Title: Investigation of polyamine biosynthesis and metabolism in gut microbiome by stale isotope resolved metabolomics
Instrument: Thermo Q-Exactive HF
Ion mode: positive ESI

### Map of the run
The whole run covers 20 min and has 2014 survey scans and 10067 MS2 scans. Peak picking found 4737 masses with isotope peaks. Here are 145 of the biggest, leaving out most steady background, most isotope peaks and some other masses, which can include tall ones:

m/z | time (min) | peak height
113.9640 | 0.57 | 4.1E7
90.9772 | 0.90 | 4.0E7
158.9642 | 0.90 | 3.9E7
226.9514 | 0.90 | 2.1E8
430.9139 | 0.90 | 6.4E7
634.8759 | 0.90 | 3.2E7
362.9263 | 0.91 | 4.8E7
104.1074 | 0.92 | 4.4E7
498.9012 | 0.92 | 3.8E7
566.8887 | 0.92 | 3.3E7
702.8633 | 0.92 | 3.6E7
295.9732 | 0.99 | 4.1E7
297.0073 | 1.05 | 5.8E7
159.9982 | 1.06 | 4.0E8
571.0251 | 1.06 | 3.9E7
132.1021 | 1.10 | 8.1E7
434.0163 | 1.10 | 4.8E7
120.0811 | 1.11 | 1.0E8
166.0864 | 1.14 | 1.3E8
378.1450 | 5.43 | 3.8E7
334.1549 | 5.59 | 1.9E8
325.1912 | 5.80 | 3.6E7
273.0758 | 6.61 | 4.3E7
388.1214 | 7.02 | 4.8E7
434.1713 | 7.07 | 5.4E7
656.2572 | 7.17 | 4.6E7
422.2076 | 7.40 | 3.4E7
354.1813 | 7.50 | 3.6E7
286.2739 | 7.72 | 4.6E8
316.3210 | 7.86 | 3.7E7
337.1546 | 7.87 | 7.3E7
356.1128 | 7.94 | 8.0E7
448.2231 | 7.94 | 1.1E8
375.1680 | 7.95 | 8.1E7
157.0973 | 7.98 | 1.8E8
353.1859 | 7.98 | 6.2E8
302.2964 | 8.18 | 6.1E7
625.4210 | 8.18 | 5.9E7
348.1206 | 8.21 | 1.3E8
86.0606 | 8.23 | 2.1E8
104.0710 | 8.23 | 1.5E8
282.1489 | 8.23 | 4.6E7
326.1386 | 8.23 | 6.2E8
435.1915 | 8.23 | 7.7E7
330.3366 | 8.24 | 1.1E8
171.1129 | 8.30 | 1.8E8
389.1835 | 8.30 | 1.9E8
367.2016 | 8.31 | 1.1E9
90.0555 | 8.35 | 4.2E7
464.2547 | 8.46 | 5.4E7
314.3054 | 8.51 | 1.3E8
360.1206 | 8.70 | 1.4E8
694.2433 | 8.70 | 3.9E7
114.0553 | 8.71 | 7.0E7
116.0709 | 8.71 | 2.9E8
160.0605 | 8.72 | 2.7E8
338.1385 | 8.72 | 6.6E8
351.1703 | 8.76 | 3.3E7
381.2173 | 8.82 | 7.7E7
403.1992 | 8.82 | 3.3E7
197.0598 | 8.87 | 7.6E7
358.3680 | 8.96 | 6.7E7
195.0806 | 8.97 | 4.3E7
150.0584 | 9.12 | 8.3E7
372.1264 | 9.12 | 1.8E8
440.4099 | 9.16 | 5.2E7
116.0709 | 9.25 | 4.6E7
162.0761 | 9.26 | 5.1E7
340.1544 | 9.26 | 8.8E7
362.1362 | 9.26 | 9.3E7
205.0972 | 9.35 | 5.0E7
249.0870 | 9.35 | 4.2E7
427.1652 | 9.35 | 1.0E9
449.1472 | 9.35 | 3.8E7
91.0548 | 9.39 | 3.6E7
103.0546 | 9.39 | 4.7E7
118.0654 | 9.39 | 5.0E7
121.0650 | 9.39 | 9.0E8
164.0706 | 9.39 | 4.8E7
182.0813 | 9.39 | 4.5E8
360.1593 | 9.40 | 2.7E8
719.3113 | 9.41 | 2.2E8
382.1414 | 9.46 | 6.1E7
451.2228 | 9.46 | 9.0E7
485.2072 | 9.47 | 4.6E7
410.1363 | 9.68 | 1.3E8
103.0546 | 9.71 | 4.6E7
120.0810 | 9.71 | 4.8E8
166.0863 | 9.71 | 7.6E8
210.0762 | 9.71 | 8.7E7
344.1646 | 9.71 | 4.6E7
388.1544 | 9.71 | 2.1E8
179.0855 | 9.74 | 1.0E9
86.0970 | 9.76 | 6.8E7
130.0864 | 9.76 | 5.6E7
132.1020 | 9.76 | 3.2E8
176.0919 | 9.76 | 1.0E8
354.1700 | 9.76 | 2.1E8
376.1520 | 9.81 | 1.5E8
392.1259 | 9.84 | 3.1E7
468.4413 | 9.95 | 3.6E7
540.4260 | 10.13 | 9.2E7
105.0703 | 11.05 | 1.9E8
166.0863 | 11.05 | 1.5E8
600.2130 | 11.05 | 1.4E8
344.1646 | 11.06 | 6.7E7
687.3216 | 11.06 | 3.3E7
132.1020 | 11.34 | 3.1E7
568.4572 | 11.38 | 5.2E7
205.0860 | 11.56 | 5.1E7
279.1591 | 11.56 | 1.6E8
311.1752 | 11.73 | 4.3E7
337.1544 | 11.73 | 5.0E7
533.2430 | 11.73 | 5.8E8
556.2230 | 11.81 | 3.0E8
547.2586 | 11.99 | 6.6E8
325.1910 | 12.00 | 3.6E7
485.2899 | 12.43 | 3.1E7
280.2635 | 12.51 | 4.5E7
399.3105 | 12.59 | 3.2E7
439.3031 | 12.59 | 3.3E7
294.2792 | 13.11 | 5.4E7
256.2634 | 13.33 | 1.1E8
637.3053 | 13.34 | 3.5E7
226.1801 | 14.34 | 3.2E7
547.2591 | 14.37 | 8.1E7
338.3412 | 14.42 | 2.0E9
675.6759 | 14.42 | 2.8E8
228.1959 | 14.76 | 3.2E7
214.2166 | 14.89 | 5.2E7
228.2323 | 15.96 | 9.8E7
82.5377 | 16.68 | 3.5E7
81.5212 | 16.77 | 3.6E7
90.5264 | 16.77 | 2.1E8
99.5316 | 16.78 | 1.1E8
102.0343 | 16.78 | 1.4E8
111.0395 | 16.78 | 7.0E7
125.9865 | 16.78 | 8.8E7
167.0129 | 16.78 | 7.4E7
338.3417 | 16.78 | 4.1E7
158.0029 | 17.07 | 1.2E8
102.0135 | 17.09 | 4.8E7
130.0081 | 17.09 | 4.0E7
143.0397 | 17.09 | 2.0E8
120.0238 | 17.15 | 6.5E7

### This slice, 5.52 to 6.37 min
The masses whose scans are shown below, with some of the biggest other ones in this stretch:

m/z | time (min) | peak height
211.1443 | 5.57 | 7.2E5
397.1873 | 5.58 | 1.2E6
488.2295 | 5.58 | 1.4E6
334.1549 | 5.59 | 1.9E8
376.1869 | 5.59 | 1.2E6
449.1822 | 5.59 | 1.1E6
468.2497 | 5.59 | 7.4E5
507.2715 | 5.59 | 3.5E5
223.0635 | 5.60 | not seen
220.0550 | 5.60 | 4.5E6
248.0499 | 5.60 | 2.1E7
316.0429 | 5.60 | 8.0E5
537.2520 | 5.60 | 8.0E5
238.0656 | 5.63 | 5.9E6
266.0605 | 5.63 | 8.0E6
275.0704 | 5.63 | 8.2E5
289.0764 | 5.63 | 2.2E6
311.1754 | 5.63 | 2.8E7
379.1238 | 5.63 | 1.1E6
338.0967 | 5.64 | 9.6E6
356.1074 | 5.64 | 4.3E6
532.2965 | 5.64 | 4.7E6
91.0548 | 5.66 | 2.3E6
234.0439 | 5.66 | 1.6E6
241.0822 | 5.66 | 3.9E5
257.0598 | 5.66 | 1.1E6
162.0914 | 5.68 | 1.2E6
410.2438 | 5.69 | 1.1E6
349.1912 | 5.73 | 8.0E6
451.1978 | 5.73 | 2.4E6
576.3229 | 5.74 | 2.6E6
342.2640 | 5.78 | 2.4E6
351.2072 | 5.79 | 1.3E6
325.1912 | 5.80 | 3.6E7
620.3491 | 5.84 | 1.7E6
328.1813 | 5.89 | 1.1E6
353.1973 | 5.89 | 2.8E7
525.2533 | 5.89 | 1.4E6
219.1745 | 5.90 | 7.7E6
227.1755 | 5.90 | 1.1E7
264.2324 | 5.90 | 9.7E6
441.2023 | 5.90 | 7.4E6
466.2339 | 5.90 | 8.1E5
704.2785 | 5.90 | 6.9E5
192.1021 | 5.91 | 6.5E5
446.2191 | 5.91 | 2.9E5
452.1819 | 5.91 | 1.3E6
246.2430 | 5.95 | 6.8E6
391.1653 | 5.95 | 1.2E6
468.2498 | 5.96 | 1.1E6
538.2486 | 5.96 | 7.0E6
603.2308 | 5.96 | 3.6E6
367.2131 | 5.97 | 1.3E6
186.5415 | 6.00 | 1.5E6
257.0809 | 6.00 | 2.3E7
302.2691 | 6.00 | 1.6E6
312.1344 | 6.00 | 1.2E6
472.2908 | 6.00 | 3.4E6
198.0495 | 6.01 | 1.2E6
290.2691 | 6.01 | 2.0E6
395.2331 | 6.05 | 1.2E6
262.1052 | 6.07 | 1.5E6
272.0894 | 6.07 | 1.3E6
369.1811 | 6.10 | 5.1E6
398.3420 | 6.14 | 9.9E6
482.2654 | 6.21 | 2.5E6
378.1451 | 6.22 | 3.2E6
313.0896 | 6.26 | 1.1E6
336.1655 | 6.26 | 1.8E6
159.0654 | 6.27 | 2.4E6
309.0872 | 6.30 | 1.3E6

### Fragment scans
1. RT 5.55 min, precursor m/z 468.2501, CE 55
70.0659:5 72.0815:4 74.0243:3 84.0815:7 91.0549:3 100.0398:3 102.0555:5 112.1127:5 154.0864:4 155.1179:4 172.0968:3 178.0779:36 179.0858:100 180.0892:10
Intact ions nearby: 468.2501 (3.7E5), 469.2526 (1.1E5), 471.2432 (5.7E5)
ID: Ion formula C26H34N3O5+; adduct and structure open.
Peak formulas, by exact mass: 70.0659 = C4H8N+ | 72.0815 = C4H10N+ | 84.0815 = C5H10N+ | 102.0555 = C4H8NO2+ | 112.1127 = C7H14N+ | 154.0864 = C8H12NO2+ | 178.0779 = C14H10+• | 179.0858 = C14H11+

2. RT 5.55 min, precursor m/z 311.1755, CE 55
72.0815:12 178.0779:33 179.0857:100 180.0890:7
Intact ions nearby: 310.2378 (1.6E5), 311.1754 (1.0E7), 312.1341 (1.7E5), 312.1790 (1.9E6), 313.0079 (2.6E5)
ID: [M+H]+ of C19H22N2O2; a weak lead is NCCCCNC(=O)OCC1c2ccccc2-c2ccccc21 or something close to it. Likely class: Fluorenes.
Peak formulas, by exact mass: 72.0815 = C4H10N+ | 178.0779 = C14H10+• | 179.0857 = C14H11+
Ranked candidates for C19H22N2O2 [M+H]+: NCCCCNC(=O)OCC1c2ccccc2-c2ccccc21 (0.46) | something else (0.54)

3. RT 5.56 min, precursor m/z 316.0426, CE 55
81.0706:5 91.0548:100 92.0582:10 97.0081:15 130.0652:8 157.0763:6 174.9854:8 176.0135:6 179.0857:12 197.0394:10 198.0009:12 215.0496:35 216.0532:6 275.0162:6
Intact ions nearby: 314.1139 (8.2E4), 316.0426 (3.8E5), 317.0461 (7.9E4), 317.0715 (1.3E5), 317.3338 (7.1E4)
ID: Fragments with one fitting formula: 130.0652 C9H8N+, 91.0548 C7H7+, 81.0706 C6H9+. Commonly read as 91.0548 (benzyl or tropylium), though other structures fit. Tentative formulas, best first: C11H14N3O4S2+ 0.11. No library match.

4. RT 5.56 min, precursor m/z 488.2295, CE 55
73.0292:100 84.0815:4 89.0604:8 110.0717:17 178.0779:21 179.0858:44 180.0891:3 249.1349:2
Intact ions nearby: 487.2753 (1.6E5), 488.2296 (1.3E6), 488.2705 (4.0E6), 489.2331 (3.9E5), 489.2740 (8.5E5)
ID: Fragments with one fitting formula: 110.0717 C5H8N3+, 89.0604 C4H9O2+, 73.0292 C3H5O2+. Commonly read as 110.0717 (histidine immonium), though other structures fit. Formula: undetermined. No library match. The spectrum may be mixed.

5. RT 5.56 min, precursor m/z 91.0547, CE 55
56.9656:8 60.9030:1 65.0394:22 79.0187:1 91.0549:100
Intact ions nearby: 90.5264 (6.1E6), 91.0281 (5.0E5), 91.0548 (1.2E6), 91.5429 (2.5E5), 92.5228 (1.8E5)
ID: Ion formula probably C7H7+. The spectrum may be mixed.
Peak formulas, by exact mass: 65.0394 = C5H5+ | 91.0549 = C7H7+ precursor

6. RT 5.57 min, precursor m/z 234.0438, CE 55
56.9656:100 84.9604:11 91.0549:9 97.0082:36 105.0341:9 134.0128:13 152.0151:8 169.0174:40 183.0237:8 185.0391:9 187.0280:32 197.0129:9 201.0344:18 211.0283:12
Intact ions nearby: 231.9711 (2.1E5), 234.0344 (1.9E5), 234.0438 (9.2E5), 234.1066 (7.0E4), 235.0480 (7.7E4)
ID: Likely calcium adduct ion: CaC10H12NO3+.

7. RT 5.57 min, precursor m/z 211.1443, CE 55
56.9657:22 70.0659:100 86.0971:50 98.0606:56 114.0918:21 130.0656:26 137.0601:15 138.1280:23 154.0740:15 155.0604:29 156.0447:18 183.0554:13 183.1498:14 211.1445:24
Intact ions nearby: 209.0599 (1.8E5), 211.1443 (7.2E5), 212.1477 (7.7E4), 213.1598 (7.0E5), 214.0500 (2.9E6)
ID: Tentative: Cyclo(proline-leucine) (C11H18N2O2, [M+H]+), C1(=O)C(CC(C)C)NC(=O)C2CCCN12, or a close isomer. Belongs to Organic acids and derivatives > Carboxylic acids and derivatives.
Peak formulas, by exact mass: 70.0659 = C4H8N+ | 86.0971 = C5H12N+ | 98.0606 = C5H8NO+ | 114.0918 = C6H12NO+ | 138.1280 = C9H16N+ | 154.0740 = C7H10N2O2+• | 183.1498 = C10H19N2O+ | 211.1445 = C11H19N2O2+ precursor

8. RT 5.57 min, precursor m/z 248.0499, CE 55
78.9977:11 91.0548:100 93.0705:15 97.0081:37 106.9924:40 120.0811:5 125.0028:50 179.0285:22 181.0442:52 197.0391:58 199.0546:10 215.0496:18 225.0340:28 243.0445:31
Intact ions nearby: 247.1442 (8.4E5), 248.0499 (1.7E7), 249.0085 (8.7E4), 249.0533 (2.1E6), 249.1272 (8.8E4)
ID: Fragments with one fitting formula: 93.0705 C7H9+, 91.0548 C7H7+. Commonly read as 91.0548 (benzyl or tropylium), though other structures fit. Formula: undetermined. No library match.

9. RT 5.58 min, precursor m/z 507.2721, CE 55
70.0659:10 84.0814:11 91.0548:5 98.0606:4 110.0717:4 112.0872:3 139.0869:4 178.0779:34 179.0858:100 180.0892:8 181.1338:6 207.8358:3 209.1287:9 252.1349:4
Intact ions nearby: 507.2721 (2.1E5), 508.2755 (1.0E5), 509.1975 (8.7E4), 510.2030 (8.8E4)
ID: Fragments with one fitting formula: 84.0814 C5H10N+, 70.0659 C4H8N+. Formula: undetermined. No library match.

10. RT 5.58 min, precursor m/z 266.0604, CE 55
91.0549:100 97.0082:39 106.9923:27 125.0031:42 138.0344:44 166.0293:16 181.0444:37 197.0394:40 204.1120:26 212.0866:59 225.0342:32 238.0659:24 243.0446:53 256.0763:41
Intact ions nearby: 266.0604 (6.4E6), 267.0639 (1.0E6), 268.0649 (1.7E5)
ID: Mass differences fit CO to 238.0659. Fragments with one fitting formula: 91.0549 C7H7+. Commonly read as 91.0549 (benzyl or tropylium), though other structures fit. Formula: undetermined. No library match.

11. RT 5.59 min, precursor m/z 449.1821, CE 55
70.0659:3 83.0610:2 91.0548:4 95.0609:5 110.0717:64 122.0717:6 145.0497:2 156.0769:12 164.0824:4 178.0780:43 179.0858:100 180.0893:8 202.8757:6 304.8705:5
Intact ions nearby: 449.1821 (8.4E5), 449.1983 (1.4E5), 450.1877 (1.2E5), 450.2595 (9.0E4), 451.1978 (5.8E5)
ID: [M+H]+ of C24H24N4O5; best candidate, uncertain: O=C(CCNC(=O)OCC1c2ccccc2-c2ccccc21)NC(Cc1cnc[nH]1)C(=O)O.
Peak formulas, by exact mass: 95.0609 = C5H7N2+ | 110.0717 = C5H8N3+ | 122.0717 = C6H8N3+ | 156.0769 = C6H10N3O2+ | 164.0824 = C8H10N3O+ | 178.0780 = C14H10+• | 179.0858 = C14H11+
Ranked candidates for C24H24N4O5 [M+H]+: O=C(CCNC(=O)OCC1c2ccccc2-c2ccccc21)NC(Cc1cnc[nH]1)C(=O)O (0.52) | something else (0.48)

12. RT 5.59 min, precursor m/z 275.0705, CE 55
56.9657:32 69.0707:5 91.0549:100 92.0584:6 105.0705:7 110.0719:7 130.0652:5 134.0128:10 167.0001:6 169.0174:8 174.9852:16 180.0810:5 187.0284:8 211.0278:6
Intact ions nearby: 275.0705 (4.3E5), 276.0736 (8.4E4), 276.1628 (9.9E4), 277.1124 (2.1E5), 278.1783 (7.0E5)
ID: Fragments with one fitting formula: 110.0719 C5H8N3+, 105.0705 C8H9+, 91.0549 C7H7+. Commonly read as 91.0549 (benzyl or tropylium), though other structures fit. Formula: undetermined. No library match.

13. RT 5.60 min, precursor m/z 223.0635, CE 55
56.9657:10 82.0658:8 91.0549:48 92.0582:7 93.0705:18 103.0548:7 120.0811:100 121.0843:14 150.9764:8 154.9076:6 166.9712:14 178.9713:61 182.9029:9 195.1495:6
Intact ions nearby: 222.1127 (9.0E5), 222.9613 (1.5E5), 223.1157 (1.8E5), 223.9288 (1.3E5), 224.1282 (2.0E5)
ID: Fragments with one fitting formula: 120.0811 C8H10N+, 103.0548 C8H7+, 93.0705 C7H9+, 91.0549 C7H7+, 82.0658 C5H8N+. Commonly read as 120.0811 (phenylalanine immonium), 91.0549 (benzyl or tropylium), though other structures fit. Formula: undetermined. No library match.

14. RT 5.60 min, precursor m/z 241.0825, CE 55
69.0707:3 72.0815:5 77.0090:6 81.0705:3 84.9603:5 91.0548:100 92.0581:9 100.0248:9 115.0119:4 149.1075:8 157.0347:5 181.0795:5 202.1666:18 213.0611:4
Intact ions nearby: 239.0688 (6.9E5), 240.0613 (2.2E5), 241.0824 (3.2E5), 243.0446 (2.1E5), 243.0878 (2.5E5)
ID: Fragments with one fitting formula: 91.0548 C7H7+. Commonly read as 91.0548 (benzyl or tropylium), though other structures fit. Tentative formulas, best first: C10H13N2O5+ 0.33. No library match.

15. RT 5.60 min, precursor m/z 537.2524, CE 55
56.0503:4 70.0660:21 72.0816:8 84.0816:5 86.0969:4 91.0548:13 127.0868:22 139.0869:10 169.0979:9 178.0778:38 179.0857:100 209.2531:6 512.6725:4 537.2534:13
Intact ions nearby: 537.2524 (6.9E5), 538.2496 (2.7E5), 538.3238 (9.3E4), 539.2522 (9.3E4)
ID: Fragments with one fitting formula: 169.0979 C8H13N2O2+, 139.0869 C7H11N2O+, 127.0868 C6H11N2O+, 91.0548 C7H7+, 84.0816 C5H10N+, 72.0816 C4H10N+, 70.0660 C4H8N+. Commonly read as 70.0660 (proline immonium), though other structures fit. Formula: undetermined. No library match.

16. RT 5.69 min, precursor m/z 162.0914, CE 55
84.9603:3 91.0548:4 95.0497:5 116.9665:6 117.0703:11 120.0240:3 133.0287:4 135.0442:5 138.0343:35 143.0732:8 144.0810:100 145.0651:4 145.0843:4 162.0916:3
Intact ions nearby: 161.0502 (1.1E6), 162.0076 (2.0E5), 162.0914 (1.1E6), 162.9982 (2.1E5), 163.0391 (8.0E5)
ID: C10H12NO+; most likely C10H11NO as [M+H]+. No structure assigned.
Peak formulas, by exact mass: 95.0497 = C6H7O+ | 117.0703 = C9H9+ | 144.0810 = C10H10N+ | 145.0651 = C10H9O+ | 162.0916 = C10H12NO+ precursor
Ranked candidates for C10H11NO [M+H]+: Indole-3-ethanol, OCCc1c[nH]c2ccccc12 (0.10) | Dereplicator Identification - Pediculine, CC1C=C(CO)c2ccncc21 (0.06) | something else (0.84)

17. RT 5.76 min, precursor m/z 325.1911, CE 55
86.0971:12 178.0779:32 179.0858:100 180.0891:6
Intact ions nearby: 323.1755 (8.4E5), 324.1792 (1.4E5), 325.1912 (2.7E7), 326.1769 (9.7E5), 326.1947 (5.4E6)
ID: Ion formula C20H25N2O2+; adduct and structure open. Likely class: Fluorenes.
Peak formulas, by exact mass: 86.0971 = C5H12N+ | 178.0779 = C14H10+• | 179.0858 = C14H11+

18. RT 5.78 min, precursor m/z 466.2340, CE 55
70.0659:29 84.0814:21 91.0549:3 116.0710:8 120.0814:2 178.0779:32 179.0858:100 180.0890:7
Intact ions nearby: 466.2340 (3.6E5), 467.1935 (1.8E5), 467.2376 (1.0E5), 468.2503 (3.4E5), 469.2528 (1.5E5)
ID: Ion formula C26H32N3O5+; adduct and structure open.
Peak formulas, by exact mass: 70.0659 = C4H8N+ | 84.0814 = C5H10N+ | 116.0710 = C5H10NO2+ | 178.0779 = C14H10+• | 179.0858 = C14H11+

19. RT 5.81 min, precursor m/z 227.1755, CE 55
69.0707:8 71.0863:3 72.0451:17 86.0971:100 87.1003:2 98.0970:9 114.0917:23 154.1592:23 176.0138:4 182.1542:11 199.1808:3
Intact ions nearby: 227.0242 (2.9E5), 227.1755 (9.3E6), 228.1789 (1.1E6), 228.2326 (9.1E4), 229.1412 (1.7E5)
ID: Ion formula C12H23N2O2+; adduct and structure open. Likely class: Carboxylic acids and derivatives.
Peak formulas, by exact mass: 69.0707 = C5H9+ | 72.0451 = C3H6NO+ | 86.0971 = C5H12N+ | 98.0970 = C6H12N+ | 114.0917 = C6H12NO+ | 154.1592 = C10H20N+ | 182.1542 = C11H20NO+

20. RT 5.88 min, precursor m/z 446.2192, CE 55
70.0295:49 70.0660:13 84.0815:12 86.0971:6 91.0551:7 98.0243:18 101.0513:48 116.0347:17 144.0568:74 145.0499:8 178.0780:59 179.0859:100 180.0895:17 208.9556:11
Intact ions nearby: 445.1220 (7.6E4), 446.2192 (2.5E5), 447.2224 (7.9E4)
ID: Fragments with one fitting formula: 144.0568 C8H6N3+, 116.0347 C4H6NO3+, 98.0243 C4H4NO2+, 91.0551 C7H7+, 86.0971 C5H12N+, 84.0815 C5H10N+, 70.0660 C4H8N+, 70.0295 C3H4NO+. Formula: undetermined. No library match.

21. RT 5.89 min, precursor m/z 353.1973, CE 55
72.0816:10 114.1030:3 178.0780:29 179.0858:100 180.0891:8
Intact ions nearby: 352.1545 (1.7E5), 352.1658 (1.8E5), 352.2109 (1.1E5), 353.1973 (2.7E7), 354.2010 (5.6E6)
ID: C20H25N4O2+; most likely C20H24N4O2 as [M+H]+. No structure assigned.
Peak formulas, by exact mass: 72.0816 = C4H10N+ | 178.0780 = C14H10+• | 179.0858 = C14H11+
Ranked candidates for C20H24N4O2 [M+H]+: N=C(N)NCCCCNC(=O)OCC1c2ccccc2-c2ccccc21 (in silico) (0.22) | something else (0.78)

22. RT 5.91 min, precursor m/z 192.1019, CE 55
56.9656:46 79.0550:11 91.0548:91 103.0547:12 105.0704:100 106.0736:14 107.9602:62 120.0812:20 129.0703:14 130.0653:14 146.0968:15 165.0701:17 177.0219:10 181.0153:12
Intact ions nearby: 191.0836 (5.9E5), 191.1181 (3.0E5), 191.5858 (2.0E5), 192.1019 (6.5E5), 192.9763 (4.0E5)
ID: Ion formula C11H14NO2+; adduct and structure open.
Peak formulas, by exact mass: 79.0550 = C6H7+ | 91.0548 = C7H7+ | 103.0547 = C8H7+ | 105.0704 = C8H9+ | 120.0812 = C8H10N+ | 129.0703 = C10H9+ | 130.0653 = C9H8N+ | 146.0968 = C10H12N+

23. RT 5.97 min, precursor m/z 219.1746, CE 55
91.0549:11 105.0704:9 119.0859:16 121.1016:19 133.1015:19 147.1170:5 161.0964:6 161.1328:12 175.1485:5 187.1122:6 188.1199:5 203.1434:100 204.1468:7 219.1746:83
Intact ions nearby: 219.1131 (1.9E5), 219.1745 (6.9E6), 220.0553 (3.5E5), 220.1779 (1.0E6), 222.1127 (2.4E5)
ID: Ion formula C15H23O+; adduct and structure open. Likely class: Benzene and substituted derivatives.
Peak formulas, by exact mass: 91.0549 = C7H7+ | 105.0704 = C8H9+ | 119.0859 = C9H11+ | 121.1016 = C9H13+ | 133.1015 = C10H13+ | 147.1170 = C11H15+ | 161.0964 = C11H13O+ | 161.1328 = C12H17+ | 175.1485 = C13H19+ | 203.1434 = C14H19O+ | 219.1746 = C15H23O+ precursor

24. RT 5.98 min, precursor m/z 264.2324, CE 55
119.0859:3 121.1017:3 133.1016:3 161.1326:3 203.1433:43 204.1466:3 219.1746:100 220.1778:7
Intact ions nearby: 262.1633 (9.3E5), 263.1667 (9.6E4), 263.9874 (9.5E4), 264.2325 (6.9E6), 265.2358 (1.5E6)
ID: Ion formula C17H30NO+; adduct and structure open. Likely class: Benzene and substituted derivatives.
Peak formulas, by exact mass: 219.1746 = C15H23O+

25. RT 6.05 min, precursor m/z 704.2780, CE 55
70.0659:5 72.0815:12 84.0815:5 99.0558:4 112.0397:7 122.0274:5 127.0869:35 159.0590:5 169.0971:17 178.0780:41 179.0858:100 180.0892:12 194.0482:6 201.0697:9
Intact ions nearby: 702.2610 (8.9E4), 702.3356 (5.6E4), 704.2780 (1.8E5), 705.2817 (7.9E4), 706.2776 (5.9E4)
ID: Fragments with one fitting formula: 127.0869 C6H11N2O+, 112.0397 C5H6NO2+, 72.0815 C4H10N+, 70.0659 C4H8N+. Formula: undetermined. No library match.

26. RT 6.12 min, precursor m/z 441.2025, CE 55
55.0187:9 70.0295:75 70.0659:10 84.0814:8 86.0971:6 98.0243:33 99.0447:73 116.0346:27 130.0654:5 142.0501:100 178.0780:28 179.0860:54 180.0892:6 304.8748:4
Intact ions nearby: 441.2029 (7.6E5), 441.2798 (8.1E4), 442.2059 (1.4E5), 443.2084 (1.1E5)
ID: Ion formula probably C24H29N2O6+.
Peak formulas, by exact mass: 55.0187 = C3H3O+ | 70.0295 = C3H4NO+ | 70.0659 = C4H8N+ | 84.0814 = C5H10N+ | 86.0971 = C5H12N+ | 98.0243 = C4H4NO2+ | 99.0447 = C5H7O2+ | 116.0346 = C4H6NO3+ | 130.0654 = C9H8N+ | 142.0501 = C6H8NO3+ | 178.0780 = C14H10+• | 179.0860 = C14H11+
Ranked candidates for C24H29N2O6 [M]+: C[N+](C)(C)CCOC(=O)CCNC(=O)OC(=O)OCC1c2ccccc2-c2ccccc21 (in silico) (0.15) | something else (0.85)

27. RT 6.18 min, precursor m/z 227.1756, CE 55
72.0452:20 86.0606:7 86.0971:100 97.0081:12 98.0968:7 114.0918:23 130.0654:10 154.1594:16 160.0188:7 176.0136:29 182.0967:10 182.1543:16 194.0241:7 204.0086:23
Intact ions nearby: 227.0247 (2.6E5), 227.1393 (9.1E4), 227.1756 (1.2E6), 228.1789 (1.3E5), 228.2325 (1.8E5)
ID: C12H23N2O2+; most likely C12H22N2O2 as [M+H]+. No structure assigned. Likely class: Carboxylic acids and derivatives.
Peak formulas, by exact mass: 72.0452 = C3H6NO+ | 86.0606 = C4H8NO+ | 86.0971 = C5H12N+ | 98.0968 = C6H12N+ | 114.0918 = C6H12NO+ | 154.1594 = C10H20N+ | 182.1543 = C11H20NO+
Ranked candidates for C12H22N2O2 [M+H]+: Cyclo(L-leucyl-leucyl), CC(C)CC1NC(=O)C(CC(C)C)NC1=O (0.13) | Cyclo-(Leu-Ile), CCC(C)C1N=C(O)C(CC(C)C)N=C1O (0.03) | something else (0.84)

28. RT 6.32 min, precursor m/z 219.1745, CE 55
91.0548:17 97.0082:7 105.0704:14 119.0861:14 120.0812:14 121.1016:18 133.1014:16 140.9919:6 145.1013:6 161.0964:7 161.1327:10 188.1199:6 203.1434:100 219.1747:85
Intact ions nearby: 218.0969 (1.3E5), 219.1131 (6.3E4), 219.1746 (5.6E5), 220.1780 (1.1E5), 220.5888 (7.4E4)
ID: This mass peaks at the same time as that of scan 24, whose fragments include this mass, so it may be a piece broken off in the ion source. From this scan alone: Precursor ion composition C15H23O+; no structure assigned.
Peak formulas, by exact mass: 91.0548 = C7H7+ | 105.0704 = C8H9+ | 119.0861 = C9H11+ | 121.1016 = C9H13+ | 133.1014 = C10H13+ | 145.1013 = C11H13+ | 161.0964 = C11H13O+ | 161.1327 = C12H17+ | 203.1434 = C14H19O+ | 219.1747 = C15H23O+ precursor

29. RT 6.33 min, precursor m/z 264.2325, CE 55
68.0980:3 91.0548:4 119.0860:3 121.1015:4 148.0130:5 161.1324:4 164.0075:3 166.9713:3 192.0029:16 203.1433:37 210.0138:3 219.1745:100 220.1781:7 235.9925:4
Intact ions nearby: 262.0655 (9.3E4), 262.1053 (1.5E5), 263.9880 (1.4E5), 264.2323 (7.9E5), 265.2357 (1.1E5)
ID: Ion formula C17H30NO+; adduct and structure open.
Peak formulas, by exact mass: 121.1015 = C9H13+ | 161.1324 = C12H17+ | 219.1745 = C15H23O+

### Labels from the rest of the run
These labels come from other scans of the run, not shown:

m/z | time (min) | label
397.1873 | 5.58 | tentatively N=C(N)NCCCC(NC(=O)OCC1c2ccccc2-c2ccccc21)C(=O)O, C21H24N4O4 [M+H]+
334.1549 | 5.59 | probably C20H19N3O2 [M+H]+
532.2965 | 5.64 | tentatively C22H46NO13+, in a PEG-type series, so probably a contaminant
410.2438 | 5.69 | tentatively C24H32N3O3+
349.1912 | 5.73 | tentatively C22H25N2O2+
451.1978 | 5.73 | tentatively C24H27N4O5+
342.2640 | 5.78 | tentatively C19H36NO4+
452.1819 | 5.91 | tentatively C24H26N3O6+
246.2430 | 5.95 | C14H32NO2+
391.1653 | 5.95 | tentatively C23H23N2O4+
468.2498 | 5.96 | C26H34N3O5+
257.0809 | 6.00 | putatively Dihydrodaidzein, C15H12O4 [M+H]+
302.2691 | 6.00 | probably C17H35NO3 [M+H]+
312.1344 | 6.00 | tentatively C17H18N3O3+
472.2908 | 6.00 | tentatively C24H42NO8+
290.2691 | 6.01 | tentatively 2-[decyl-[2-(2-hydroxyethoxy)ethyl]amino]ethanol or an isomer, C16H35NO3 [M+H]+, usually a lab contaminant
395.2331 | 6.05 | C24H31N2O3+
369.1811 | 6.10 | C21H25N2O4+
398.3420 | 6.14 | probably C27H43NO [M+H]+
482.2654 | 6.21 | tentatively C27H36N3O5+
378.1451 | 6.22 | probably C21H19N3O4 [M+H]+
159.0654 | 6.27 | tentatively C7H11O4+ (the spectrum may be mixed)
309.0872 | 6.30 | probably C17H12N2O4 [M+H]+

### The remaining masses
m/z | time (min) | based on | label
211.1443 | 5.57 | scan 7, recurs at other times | tentatively Cyclo(proline-leucine) or an isomer, C11H18N2O2 [M+H]+ (perhaps background, or a peak's tail)
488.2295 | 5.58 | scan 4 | unknown
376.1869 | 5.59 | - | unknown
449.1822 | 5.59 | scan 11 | tentatively O=C(CCNC(=O)OCC1c2ccccc2-c2ccccc21)NC(Cc1cnc[nH]1)C(=O)O, C24H24N4O5 [M+H]+
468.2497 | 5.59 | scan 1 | C26H34N3O5+
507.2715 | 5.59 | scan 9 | unknown
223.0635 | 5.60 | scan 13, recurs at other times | unknown (perhaps background, or a peak's tail)
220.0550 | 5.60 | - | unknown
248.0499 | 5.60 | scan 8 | unknown
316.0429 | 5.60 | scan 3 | unknown
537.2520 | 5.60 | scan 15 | unknown
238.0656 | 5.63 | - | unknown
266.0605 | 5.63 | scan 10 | unknown
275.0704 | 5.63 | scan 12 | unknown
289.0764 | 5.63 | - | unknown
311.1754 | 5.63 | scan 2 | tentatively NCCCCNC(=O)OCC1c2ccccc2-c2ccccc21 or an isomer, C19H22N2O2 [M+H]+
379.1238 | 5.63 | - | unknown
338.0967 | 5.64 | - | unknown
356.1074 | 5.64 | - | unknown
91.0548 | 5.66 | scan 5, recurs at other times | tentatively C7H7+ (the spectrum may be mixed) (perhaps background, or a peak's tail)
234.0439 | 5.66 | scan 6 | probably a calcium adduct ion
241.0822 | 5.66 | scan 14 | unknown
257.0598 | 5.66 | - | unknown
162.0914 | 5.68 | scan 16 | probably C10H11NO [M+H]+
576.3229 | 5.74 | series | probably a PEG-type polymer or detergent, one of a series with steps of C2H4O
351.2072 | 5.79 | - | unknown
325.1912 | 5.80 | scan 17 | C20H25N2O2+
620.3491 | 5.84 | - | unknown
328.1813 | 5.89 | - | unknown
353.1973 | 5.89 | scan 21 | probably C20H24N4O2 [M+H]+
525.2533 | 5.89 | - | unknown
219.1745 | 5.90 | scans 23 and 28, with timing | C15H23O+, probably an in-source fragment of the molecule that gives 264.2324 (C17H30NO+)
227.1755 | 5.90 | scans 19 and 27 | probably C12H22N2O2 [M+H]+
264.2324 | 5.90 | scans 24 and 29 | C17H30NO+
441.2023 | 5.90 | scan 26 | tentatively C24H29N2O6+
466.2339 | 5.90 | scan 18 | C26H32N3O5+
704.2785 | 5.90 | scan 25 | unknown
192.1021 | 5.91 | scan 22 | C11H14NO2+
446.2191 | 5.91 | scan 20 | unknown
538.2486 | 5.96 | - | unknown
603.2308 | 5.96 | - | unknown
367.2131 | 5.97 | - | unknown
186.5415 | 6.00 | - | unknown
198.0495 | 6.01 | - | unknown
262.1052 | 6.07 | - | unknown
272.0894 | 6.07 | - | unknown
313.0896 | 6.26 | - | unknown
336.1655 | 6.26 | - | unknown